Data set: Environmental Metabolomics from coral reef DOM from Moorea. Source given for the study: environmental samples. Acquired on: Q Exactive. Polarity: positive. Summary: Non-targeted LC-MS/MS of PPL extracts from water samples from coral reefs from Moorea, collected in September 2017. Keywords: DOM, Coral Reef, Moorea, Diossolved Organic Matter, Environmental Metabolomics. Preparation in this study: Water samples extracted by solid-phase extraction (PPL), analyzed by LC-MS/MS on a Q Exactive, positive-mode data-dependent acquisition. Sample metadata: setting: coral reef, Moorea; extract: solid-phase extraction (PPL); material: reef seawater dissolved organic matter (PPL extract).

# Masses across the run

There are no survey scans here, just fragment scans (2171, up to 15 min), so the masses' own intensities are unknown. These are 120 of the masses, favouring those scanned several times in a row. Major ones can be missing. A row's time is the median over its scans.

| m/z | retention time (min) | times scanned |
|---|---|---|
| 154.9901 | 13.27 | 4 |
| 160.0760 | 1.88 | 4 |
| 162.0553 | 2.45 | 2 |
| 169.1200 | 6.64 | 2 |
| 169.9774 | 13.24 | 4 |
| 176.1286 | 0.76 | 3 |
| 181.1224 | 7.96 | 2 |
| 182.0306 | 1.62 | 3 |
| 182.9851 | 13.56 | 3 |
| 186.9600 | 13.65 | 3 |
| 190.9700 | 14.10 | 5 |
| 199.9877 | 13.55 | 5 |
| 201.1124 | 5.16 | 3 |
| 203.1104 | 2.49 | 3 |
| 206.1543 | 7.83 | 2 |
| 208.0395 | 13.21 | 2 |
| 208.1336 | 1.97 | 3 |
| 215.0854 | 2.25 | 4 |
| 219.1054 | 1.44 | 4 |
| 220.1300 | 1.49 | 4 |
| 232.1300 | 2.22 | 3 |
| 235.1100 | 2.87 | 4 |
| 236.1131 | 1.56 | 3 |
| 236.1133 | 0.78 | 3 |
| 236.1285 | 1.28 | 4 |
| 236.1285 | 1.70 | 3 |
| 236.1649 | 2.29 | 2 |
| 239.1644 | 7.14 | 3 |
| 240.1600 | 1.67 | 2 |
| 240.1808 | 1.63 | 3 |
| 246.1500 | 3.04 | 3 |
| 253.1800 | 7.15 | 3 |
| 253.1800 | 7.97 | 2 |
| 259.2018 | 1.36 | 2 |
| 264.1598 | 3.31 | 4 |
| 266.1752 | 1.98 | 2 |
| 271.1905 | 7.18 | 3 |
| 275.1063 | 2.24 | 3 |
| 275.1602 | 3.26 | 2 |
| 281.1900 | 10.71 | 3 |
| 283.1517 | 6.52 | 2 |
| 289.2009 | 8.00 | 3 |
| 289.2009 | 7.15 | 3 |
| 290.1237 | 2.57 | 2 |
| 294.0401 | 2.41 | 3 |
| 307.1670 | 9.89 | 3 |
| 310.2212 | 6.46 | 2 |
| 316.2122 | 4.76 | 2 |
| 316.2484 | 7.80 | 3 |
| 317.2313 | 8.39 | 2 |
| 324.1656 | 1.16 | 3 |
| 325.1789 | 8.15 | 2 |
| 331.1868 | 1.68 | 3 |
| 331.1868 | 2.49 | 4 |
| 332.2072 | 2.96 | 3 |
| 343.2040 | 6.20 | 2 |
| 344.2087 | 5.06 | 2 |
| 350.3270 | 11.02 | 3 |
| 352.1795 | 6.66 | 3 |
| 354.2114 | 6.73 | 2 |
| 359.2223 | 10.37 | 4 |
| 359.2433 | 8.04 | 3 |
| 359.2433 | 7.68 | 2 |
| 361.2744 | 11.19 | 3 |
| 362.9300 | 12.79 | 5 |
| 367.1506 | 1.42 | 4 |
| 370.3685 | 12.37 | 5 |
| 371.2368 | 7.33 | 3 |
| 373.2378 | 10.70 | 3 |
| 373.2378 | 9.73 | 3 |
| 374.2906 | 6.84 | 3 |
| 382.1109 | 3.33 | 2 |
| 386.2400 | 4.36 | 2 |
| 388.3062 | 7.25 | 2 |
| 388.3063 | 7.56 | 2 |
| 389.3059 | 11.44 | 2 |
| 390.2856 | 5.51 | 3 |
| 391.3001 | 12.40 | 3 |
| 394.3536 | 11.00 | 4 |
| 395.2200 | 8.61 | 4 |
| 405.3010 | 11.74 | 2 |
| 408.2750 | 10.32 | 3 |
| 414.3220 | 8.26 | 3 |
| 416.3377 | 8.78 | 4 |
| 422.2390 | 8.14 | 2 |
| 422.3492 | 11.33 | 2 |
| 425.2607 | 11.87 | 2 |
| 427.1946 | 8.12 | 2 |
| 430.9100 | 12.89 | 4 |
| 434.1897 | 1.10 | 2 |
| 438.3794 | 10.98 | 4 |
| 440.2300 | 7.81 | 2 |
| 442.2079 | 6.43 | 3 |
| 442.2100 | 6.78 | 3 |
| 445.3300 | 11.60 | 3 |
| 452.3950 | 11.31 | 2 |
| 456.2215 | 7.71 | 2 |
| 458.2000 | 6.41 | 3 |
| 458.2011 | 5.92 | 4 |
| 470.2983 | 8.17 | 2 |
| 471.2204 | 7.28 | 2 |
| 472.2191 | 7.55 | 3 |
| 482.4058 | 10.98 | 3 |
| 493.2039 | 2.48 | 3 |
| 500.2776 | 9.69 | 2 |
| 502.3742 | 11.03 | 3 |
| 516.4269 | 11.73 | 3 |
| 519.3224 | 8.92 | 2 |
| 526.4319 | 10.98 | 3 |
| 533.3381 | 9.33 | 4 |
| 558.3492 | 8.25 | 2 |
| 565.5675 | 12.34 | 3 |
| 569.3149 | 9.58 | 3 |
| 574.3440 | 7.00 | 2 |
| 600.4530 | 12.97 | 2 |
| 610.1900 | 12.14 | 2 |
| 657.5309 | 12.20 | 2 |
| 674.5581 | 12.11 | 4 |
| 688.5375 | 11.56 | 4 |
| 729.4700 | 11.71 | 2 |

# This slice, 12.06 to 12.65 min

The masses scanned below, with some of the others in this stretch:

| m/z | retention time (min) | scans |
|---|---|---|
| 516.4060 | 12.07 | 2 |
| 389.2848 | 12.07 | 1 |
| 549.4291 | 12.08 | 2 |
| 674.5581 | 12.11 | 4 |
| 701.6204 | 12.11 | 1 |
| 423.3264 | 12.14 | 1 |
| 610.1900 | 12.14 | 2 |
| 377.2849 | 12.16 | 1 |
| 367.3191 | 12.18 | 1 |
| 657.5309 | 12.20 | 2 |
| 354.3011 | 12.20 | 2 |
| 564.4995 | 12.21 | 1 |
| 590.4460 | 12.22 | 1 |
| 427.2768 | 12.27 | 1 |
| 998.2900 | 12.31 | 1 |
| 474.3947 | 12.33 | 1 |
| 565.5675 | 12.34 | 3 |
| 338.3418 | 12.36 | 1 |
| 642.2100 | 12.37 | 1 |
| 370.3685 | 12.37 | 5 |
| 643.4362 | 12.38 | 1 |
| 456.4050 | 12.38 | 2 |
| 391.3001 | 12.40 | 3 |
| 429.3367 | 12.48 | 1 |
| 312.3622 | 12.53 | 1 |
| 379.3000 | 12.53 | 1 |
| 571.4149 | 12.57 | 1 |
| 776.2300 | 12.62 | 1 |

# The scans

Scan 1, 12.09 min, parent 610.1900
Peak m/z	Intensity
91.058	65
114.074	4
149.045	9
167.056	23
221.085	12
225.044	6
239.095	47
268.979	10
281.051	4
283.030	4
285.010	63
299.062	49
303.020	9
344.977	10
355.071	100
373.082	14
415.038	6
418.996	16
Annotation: Reads as siloxane background ion.

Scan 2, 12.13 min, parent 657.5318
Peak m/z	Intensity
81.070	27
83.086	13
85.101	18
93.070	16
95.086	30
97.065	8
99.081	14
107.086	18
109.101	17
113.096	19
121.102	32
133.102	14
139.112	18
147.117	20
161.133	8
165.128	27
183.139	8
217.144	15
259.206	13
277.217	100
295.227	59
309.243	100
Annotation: Tentative composition C38H73O8+.
Peak assignments:
- 81.070 C6H9+
- 83.086 C6H11+
- 85.101 C6H13+
- 93.070 C7H9+
- 95.086 C7H11+
- 97.065 C6H9O+
- 99.081 C6H11O+
- 107.086 C8H11+
- 109.101 C8H13+
- 113.096 C7H13O+
- 121.102 C9H13+
- 133.102 C10H13+
- 139.112 C9H15O+
- 147.117 C11H15+
- 161.133 C12H17+
- 165.128 C11H17O+
- 183.139 C11H19O2+
- 217.144 C11H21O4+
- 259.206 C18H27O+
- 277.217 C18H29O2+
- 295.227 C18H31O3+
- 309.243 C19H33O3+

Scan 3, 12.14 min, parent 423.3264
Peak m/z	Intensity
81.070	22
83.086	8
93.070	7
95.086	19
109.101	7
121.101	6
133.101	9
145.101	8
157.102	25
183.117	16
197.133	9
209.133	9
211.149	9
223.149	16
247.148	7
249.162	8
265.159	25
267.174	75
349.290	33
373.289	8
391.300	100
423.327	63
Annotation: Likely formula C29H46O4 ([M+H-2H2O]+, ion C29H43O2+).
Peak assignments:
- 81.070 C6H9+
- 83.086 C6H11+
- 93.070 C7H9+
- 95.086 C7H11+
- 109.101 C8H13+
- 121.101 C9H13+
- 133.101 C10H13+
- 145.101 C11H13+
- 157.102 C12H13+
- 183.117 C14H15+
- 197.133 C15H17+
- 209.133 C16H17+
- 211.149 C16H19+
- 223.149 C17H19+
- 265.159 C19H21O+
- 267.174 C19H23O+
- 349.290 C26H37+ (loss of C3H6O2)
- 373.289 C28H37+
- 391.300 C28H39O+ (loss of CH4O)
- 423.327 C29H43O2+ (precursor)

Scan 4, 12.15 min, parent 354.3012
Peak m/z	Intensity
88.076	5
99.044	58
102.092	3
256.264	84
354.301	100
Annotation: The ion is C21H40NO3+.
Peak assignments:
- 88.076 C4H10NO+
- 99.044 C5H7O2+
- 256.264 C16H34NO+ (loss of C5H6O2)
- 354.301 C21H40NO3+ (precursor)

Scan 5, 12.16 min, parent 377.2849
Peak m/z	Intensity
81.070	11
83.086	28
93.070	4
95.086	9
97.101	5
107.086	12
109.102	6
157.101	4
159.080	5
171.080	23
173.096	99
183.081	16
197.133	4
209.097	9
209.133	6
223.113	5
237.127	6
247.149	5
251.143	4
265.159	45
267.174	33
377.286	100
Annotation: The ion is C27H37O+.
Peak assignments:
- 81.070 C6H9+
- 83.086 C6H11+
- 93.070 C7H9+
- 95.086 C7H11+
- 97.101 C7H13+
- 107.086 C8H11+
- 109.102 C8H13+
- 159.080 C11H11O+
- 171.080 C12H11O+
- 173.096 C12H13O+
- 183.081 C13H11O+
- 209.097 C15H13O+
- 209.133 C16H17+
- 237.127 C17H17O+
- 247.149 C19H19+
- 251.143 C18H19O+
- 265.159 C19H21O+
- 267.174 C19H23O+
- 377.286 C27H37O+ (precursor)

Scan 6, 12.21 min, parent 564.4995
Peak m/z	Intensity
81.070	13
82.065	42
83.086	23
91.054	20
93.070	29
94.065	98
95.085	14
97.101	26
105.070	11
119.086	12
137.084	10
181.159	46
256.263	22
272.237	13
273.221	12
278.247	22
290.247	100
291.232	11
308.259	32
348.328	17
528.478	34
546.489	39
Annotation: The ion is C35H66NO4+.
Peak assignments:
- 81.070 C6H9+
- 82.065 C5H8N+
- 83.086 C6H11+
- 91.054 C7H7+
- 93.070 C7H9+
- 94.065 C6H8N+
- 95.085 C7H11+
- 97.101 C7H13+
- 105.070 C8H9+
- 119.086 C9H11+
- 181.159 C12H21O+
- 256.263 C16H34NO+
- 272.237 C19H30N+
- 273.221 C19H29O+
- 278.247 C18H32NO+
- 290.247 C19H32NO+
- 291.232 C19H31O2+
- 308.259 C19H34NO2+
- 348.328 C23H42NO+
- 528.478 C35H62NO2+ (loss of 2 H2O)
- 546.489 C35H64NO3+ (loss of H2O)

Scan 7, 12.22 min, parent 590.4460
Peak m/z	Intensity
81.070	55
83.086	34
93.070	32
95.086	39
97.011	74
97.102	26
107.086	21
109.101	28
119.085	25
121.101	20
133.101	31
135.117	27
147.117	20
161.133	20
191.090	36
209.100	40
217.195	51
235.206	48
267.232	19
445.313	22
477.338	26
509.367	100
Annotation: Tentative composition C32H64NO6S+.
Peak assignments:
- 81.070 C6H9+
- 83.086 C6H11+
- 93.070 C7H9+
- 95.086 C7H11+
- 97.011 C5H5S+
- 97.102 C7H13+
- 107.086 C8H11+
- 109.101 C8H13+
- 119.085 C9H11+
- 121.101 C9H13+
- 133.101 C10H13+
- 135.117 C10H15+
- 147.117 C11H15+
- 161.133 C12H17+
- 191.090 C12H15S+
- 209.100 C12H17OS+
- 217.195 C16H25+
- 235.206 C16H27O+
- 267.232 C17H31O2+
- 509.367 C30H53O4S+

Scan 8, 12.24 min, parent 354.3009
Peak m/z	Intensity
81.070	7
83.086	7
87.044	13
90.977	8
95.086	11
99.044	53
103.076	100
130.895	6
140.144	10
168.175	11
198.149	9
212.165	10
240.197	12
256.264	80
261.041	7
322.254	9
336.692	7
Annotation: The ion is C21H40NO3+.
Peak assignments:
- 81.070 C6H9+
- 83.086 C6H11+
- 87.044 C4H7O2+
- 95.086 C7H11+
- 99.044 C5H7O2+
- 103.076 C5H11O2+
- 140.144 C9H18N+
- 168.175 C11H22N+
- 198.149 C11H20NO2+
- 212.165 C12H22NO2+
- 240.197 C14H26NO2+
- 256.264 C16H34NO+ (loss of C5H6O2)

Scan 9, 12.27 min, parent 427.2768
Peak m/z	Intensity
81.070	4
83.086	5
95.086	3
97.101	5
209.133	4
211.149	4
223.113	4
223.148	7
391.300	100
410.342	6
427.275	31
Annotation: Precursor loses HCl to 391.300. Tentative formulas, best first: C28H40ClO+, score 0.32. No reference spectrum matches.

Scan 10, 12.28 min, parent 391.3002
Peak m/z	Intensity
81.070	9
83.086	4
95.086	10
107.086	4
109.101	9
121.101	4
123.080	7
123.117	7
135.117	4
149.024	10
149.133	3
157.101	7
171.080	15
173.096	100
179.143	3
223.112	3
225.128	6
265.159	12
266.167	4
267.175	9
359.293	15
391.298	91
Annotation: The ion is C28H39O+.
Peak assignments:
- 81.070 C6H9+
- 95.086 C7H11+
- 107.086 C8H11+
- 109.101 C8H13+
- 123.080 C8H11O+
- 123.117 C9H15+
- 157.101 C12H13+
- 171.080 C12H11O+
- 173.096 C12H13O+
- 225.128 C16H17O+
- 265.159 C19H21O+
- 267.175 C19H23O+
- 391.298 C28H39O+ (precursor)

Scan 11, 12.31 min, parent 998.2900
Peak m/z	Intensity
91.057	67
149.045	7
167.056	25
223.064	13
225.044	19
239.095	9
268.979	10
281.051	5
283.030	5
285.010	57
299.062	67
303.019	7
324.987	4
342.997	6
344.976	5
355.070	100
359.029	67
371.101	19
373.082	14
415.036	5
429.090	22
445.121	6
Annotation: Reads as siloxane background ion.

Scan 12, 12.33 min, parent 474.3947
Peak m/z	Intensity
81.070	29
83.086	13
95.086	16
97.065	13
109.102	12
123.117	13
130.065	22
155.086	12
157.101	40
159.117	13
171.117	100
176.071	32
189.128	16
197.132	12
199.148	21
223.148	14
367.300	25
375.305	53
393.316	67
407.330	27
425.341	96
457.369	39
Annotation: The ion is C30H52NO3+.
Peak assignments:
- 81.070 C6H9+
- 83.086 C6H11+
- 95.086 C7H11+
- 97.065 C6H9O+
- 109.102 C8H13+
- 123.117 C9H15+
- 155.086 C12H11+
- 157.101 C12H13+
- 159.117 C12H15+
- 171.117 C13H15+
- 176.071 C10H10NO2+
- 189.128 C13H17O+
- 197.132 C15H17+
- 199.148 C15H19+
- 223.148 C17H19+
- 375.305 C28H39+
- 393.316 C28H41O+
- 407.330 C29H43O+
- 425.341 C29H45O2+
- 457.369 C30H49O3+ (loss of NH3)

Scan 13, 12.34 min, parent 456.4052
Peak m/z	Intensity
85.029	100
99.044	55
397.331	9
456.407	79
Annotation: [M+H]+ of CAR 20:0, C27H53NO4 (rule-based lipid annotation).
Peak assignments:
- 85.029 C4H5O2+
- 99.044 C5H7O2+
- 397.331 C24H45O4+ (loss of C3H9N)
- 456.407 C27H54NO4+ (precursor)

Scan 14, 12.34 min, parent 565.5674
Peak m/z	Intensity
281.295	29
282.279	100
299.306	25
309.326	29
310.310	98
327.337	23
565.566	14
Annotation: [M+H]+ of C36H72N2O2; probably N-[2-(hexadecanoylamino)ethyl]octadecanamide, CCCCCCCCCCCCCCCCCC(=O)NCCNC(=O)CCCCCCCCCCCCCCC or a near isomer.
Peak assignments:
- 281.295 C18H37N2+
- 282.279 C18H36NO+
- 299.306 C18H39N2O+
- 309.326 C20H41N2+
- 310.310 C20H40NO+
- 327.337 C20H43N2O+
- 565.566 C36H73N2O2+ (precursor)

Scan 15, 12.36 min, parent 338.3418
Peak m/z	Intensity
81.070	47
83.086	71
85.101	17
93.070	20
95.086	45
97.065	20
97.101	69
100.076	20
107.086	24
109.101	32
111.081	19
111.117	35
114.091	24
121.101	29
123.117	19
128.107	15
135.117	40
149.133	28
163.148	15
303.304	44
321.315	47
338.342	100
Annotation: Likely formula C22H43NO ([M+H]+, ion C22H44NO+).
Peak assignments:
- 81.070 C6H9+
- 83.086 C6H11+
- 85.101 C6H13+
- 93.070 C7H9+
- 95.086 C7H11+
- 97.065 C6H9O+
- 97.101 C7H13+
- 100.076 C5H10NO+
- 107.086 C8H11+
- 109.101 C8H13+
- 111.081 C7H11O+
- 111.117 C8H15+
- 114.091 C6H12NO+
- 121.101 C9H13+
- 123.117 C9H15+
- 128.107 C7H14NO+
- 135.117 C10H15+
- 149.133 C11H17+
- 163.148 C12H19+
- 303.304 C22H39+ (loss of H2O + NH3)
- 321.315 C22H41O+ (loss of NH3)
- 338.342 C22H44NO+ (precursor)

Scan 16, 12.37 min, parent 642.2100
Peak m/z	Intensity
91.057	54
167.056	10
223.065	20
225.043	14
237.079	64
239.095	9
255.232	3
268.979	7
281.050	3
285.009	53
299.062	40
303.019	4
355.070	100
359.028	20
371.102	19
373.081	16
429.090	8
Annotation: Reads as siloxane background ion.

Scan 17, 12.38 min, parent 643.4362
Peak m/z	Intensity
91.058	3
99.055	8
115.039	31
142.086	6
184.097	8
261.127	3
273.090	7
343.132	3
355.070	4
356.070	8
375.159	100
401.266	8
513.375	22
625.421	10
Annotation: Low-mass fragments fit 142.086 C7H12NO2+, 115.039 C5H7O3+, 99.055 C4H7N2O+. No confident formula. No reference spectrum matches.

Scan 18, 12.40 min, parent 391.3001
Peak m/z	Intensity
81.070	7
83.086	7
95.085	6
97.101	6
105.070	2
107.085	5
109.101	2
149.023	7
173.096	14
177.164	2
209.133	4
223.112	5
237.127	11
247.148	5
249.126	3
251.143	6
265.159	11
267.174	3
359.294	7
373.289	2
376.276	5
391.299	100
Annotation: Tentative composition C28H39O+.
Peak assignments:
- 81.070 C6H9+
- 83.086 C6H11+
- 95.085 C7H11+
- 97.101 C7H13+
- 105.070 C8H9+
- 107.085 C8H11+
- 109.101 C8H13+
- 173.096 C12H13O+
- 177.164 C13H21+
- 209.133 C16H17+
- 223.112 C16H15O+
- 237.127 C17H17O+
- 247.148 C19H19+
- 251.143 C18H19O+
- 265.159 C19H21O+
- 267.174 C19H23O+
- 373.289 C28H37+ (loss of H2O)
- 376.276 C27H36O+•
- 391.299 C28H39O+ (precursor)

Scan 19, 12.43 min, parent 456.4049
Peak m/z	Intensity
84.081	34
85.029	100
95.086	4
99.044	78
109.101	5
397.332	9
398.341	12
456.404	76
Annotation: acylcarnitine; CAR 20:0; C27H53NO4; [M+H]+. Branching and the place of the chain on the backbone are not determined.
Peak assignments:
- 84.081 C5H10N+
- 85.029 C4H5O2+
- 95.086 C7H11+
- 99.044 C5H7O2+
- 109.101 C8H13+
- 397.332 C24H45O4+ (loss of C3H9N)
- 456.404 C27H54NO4+ (precursor)

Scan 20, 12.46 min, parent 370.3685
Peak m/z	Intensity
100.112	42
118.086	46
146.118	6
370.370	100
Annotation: Likely formula C23H47NO2 ([M+H]+, ion C23H48NO2+).
Peak assignments:
- 100.112 C6H14N+
- 118.086 C5H12NO2+
- 146.118 C7H16NO2+
- 370.370 C23H48NO2+ (precursor)

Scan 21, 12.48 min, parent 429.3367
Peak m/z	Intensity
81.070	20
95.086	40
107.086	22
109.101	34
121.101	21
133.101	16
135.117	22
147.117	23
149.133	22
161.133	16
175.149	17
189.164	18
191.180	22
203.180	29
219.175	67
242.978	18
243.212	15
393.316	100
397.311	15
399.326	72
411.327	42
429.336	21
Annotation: The ion is C28H45O3+.
Peak assignments:
- 81.070 C6H9+
- 95.086 C7H11+
- 107.086 C8H11+
- 109.101 C8H13+
- 121.101 C9H13+
- 133.101 C10H13+
- 135.117 C10H15+
- 147.117 C11H15+
- 149.133 C11H17+
- 161.133 C12H17+
- 175.149 C13H19+
- 189.164 C14H21+
- 191.180 C14H23+
- 203.180 C15H23+
- 219.175 C15H23O+
- 243.212 C18H27+
- 393.316 C28H41O+ (loss of 2 H2O)
- 397.311 C27H41O2+ (loss of CH4O)
- 399.326 C27H43O2+ (loss of CH2O)
- 411.327 C28H43O2+ (loss of H2O)
- 429.336 C28H45O3+ (precursor)

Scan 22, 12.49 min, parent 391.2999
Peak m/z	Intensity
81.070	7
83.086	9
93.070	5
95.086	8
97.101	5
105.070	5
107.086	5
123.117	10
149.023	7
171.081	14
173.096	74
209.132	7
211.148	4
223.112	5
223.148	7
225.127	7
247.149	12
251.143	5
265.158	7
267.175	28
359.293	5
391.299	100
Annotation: The ion is C28H39O+.
Peak assignments:
- 81.070 C6H9+
- 83.086 C6H11+
- 93.070 C7H9+
- 95.086 C7H11+
- 97.101 C7H13+
- 105.070 C8H9+
- 107.086 C8H11+
- 123.117 C9H15+
- 171.081 C12H11O+
- 173.096 C12H13O+
- 209.132 C16H17+
- 211.148 C16H19+
- 223.112 C16H15O+
- 223.148 C17H19+
- 225.127 C16H17O+
- 247.149 C19H19+
- 251.143 C18H19O+
- 267.175 C19H23O+
- 391.299 C28H39O+ (precursor)

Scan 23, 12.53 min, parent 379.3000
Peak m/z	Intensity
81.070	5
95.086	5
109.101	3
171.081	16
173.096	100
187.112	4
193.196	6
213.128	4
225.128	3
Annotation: The ion is C27H39O+. Class: Steroids and steroid derivatives.
Peak assignments:
- 81.070 C6H9+
- 95.086 C7H11+
- 171.081 C12H11O+
- 173.096 C12H13O+
- 193.196 C14H25+

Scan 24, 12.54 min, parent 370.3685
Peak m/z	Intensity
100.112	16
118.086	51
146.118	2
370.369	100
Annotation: The ion is C23H48NO2+.
Peak assignments:
- 100.112 C6H14N+
- 118.086 C5H12NO2+
- 370.369 C23H48NO2+ (precursor)

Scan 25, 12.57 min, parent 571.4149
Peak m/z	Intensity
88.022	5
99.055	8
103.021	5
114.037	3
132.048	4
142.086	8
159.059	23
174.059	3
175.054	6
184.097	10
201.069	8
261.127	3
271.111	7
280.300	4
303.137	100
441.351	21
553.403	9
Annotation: Likely formula C31H58N2O5S ([M+H]+, ion C31H59N2O5S+).
Peak assignments:
- 88.022 C3H6NS+
- 99.055 C4H7N2O+
- 103.021 C4H7OS+
- 142.086 C7H12NO2+
- 159.059 C6H11N2OS+
- 184.097 C9H14NO3+
- 280.300 C19H38N+
- 441.351 C25H49N2O2S+
- 553.403 C31H57N2O4S+ (loss of H2O)

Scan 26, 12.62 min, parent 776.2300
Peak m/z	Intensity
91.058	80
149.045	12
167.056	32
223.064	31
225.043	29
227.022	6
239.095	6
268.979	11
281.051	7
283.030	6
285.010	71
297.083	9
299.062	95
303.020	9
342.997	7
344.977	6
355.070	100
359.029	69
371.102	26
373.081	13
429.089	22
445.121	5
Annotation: Reads as siloxane background ion.

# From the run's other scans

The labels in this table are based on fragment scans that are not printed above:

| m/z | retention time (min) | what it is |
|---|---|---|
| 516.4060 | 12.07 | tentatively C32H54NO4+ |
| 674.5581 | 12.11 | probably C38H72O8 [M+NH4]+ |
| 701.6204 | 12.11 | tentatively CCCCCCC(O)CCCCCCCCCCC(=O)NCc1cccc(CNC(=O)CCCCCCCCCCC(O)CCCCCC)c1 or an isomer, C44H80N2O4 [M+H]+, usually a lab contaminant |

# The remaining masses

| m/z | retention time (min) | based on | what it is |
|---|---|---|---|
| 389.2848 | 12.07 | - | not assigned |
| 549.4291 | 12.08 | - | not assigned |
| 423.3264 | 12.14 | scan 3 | probably C29H46O4 [M+H-2H2O]+ |
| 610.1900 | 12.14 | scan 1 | probably a siloxane background ion |
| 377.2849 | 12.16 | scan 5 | C27H37O+ |
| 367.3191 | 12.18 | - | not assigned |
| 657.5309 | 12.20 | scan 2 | tentatively C38H73O8+ |
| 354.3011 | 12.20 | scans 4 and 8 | C21H40NO3+ |
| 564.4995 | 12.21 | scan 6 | C35H66NO4+ |
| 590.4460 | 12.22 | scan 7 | tentatively C32H64NO6S+ |
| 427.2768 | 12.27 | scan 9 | not assigned |
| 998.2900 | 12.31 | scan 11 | probably a siloxane background ion |
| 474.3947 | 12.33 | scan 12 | C30H52NO3+ |
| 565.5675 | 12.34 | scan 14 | likely N-[2-(hexadecanoylamino)ethyl]octadecanamide or an isomer, C36H72N2O2 [M+H]+, usually a lab contaminant |
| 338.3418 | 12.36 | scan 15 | probably C22H43NO [M+H]+ |
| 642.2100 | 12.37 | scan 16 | probably a siloxane background ion |
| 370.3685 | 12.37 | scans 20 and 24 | probably C23H47NO2 [M+H]+ |
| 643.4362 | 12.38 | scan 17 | not assigned |
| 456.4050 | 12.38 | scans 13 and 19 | CAR 20:0, C27H53NO4 [M+H]+ |
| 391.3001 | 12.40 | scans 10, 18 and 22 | C28H39O+ |
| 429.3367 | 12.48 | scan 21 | C28H45O3+ |
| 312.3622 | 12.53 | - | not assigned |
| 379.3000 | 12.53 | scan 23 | C27H39O+ |
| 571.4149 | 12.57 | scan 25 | probably C31H58N2O5S [M+H]+ |
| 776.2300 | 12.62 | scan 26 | probably a siloxane background ion |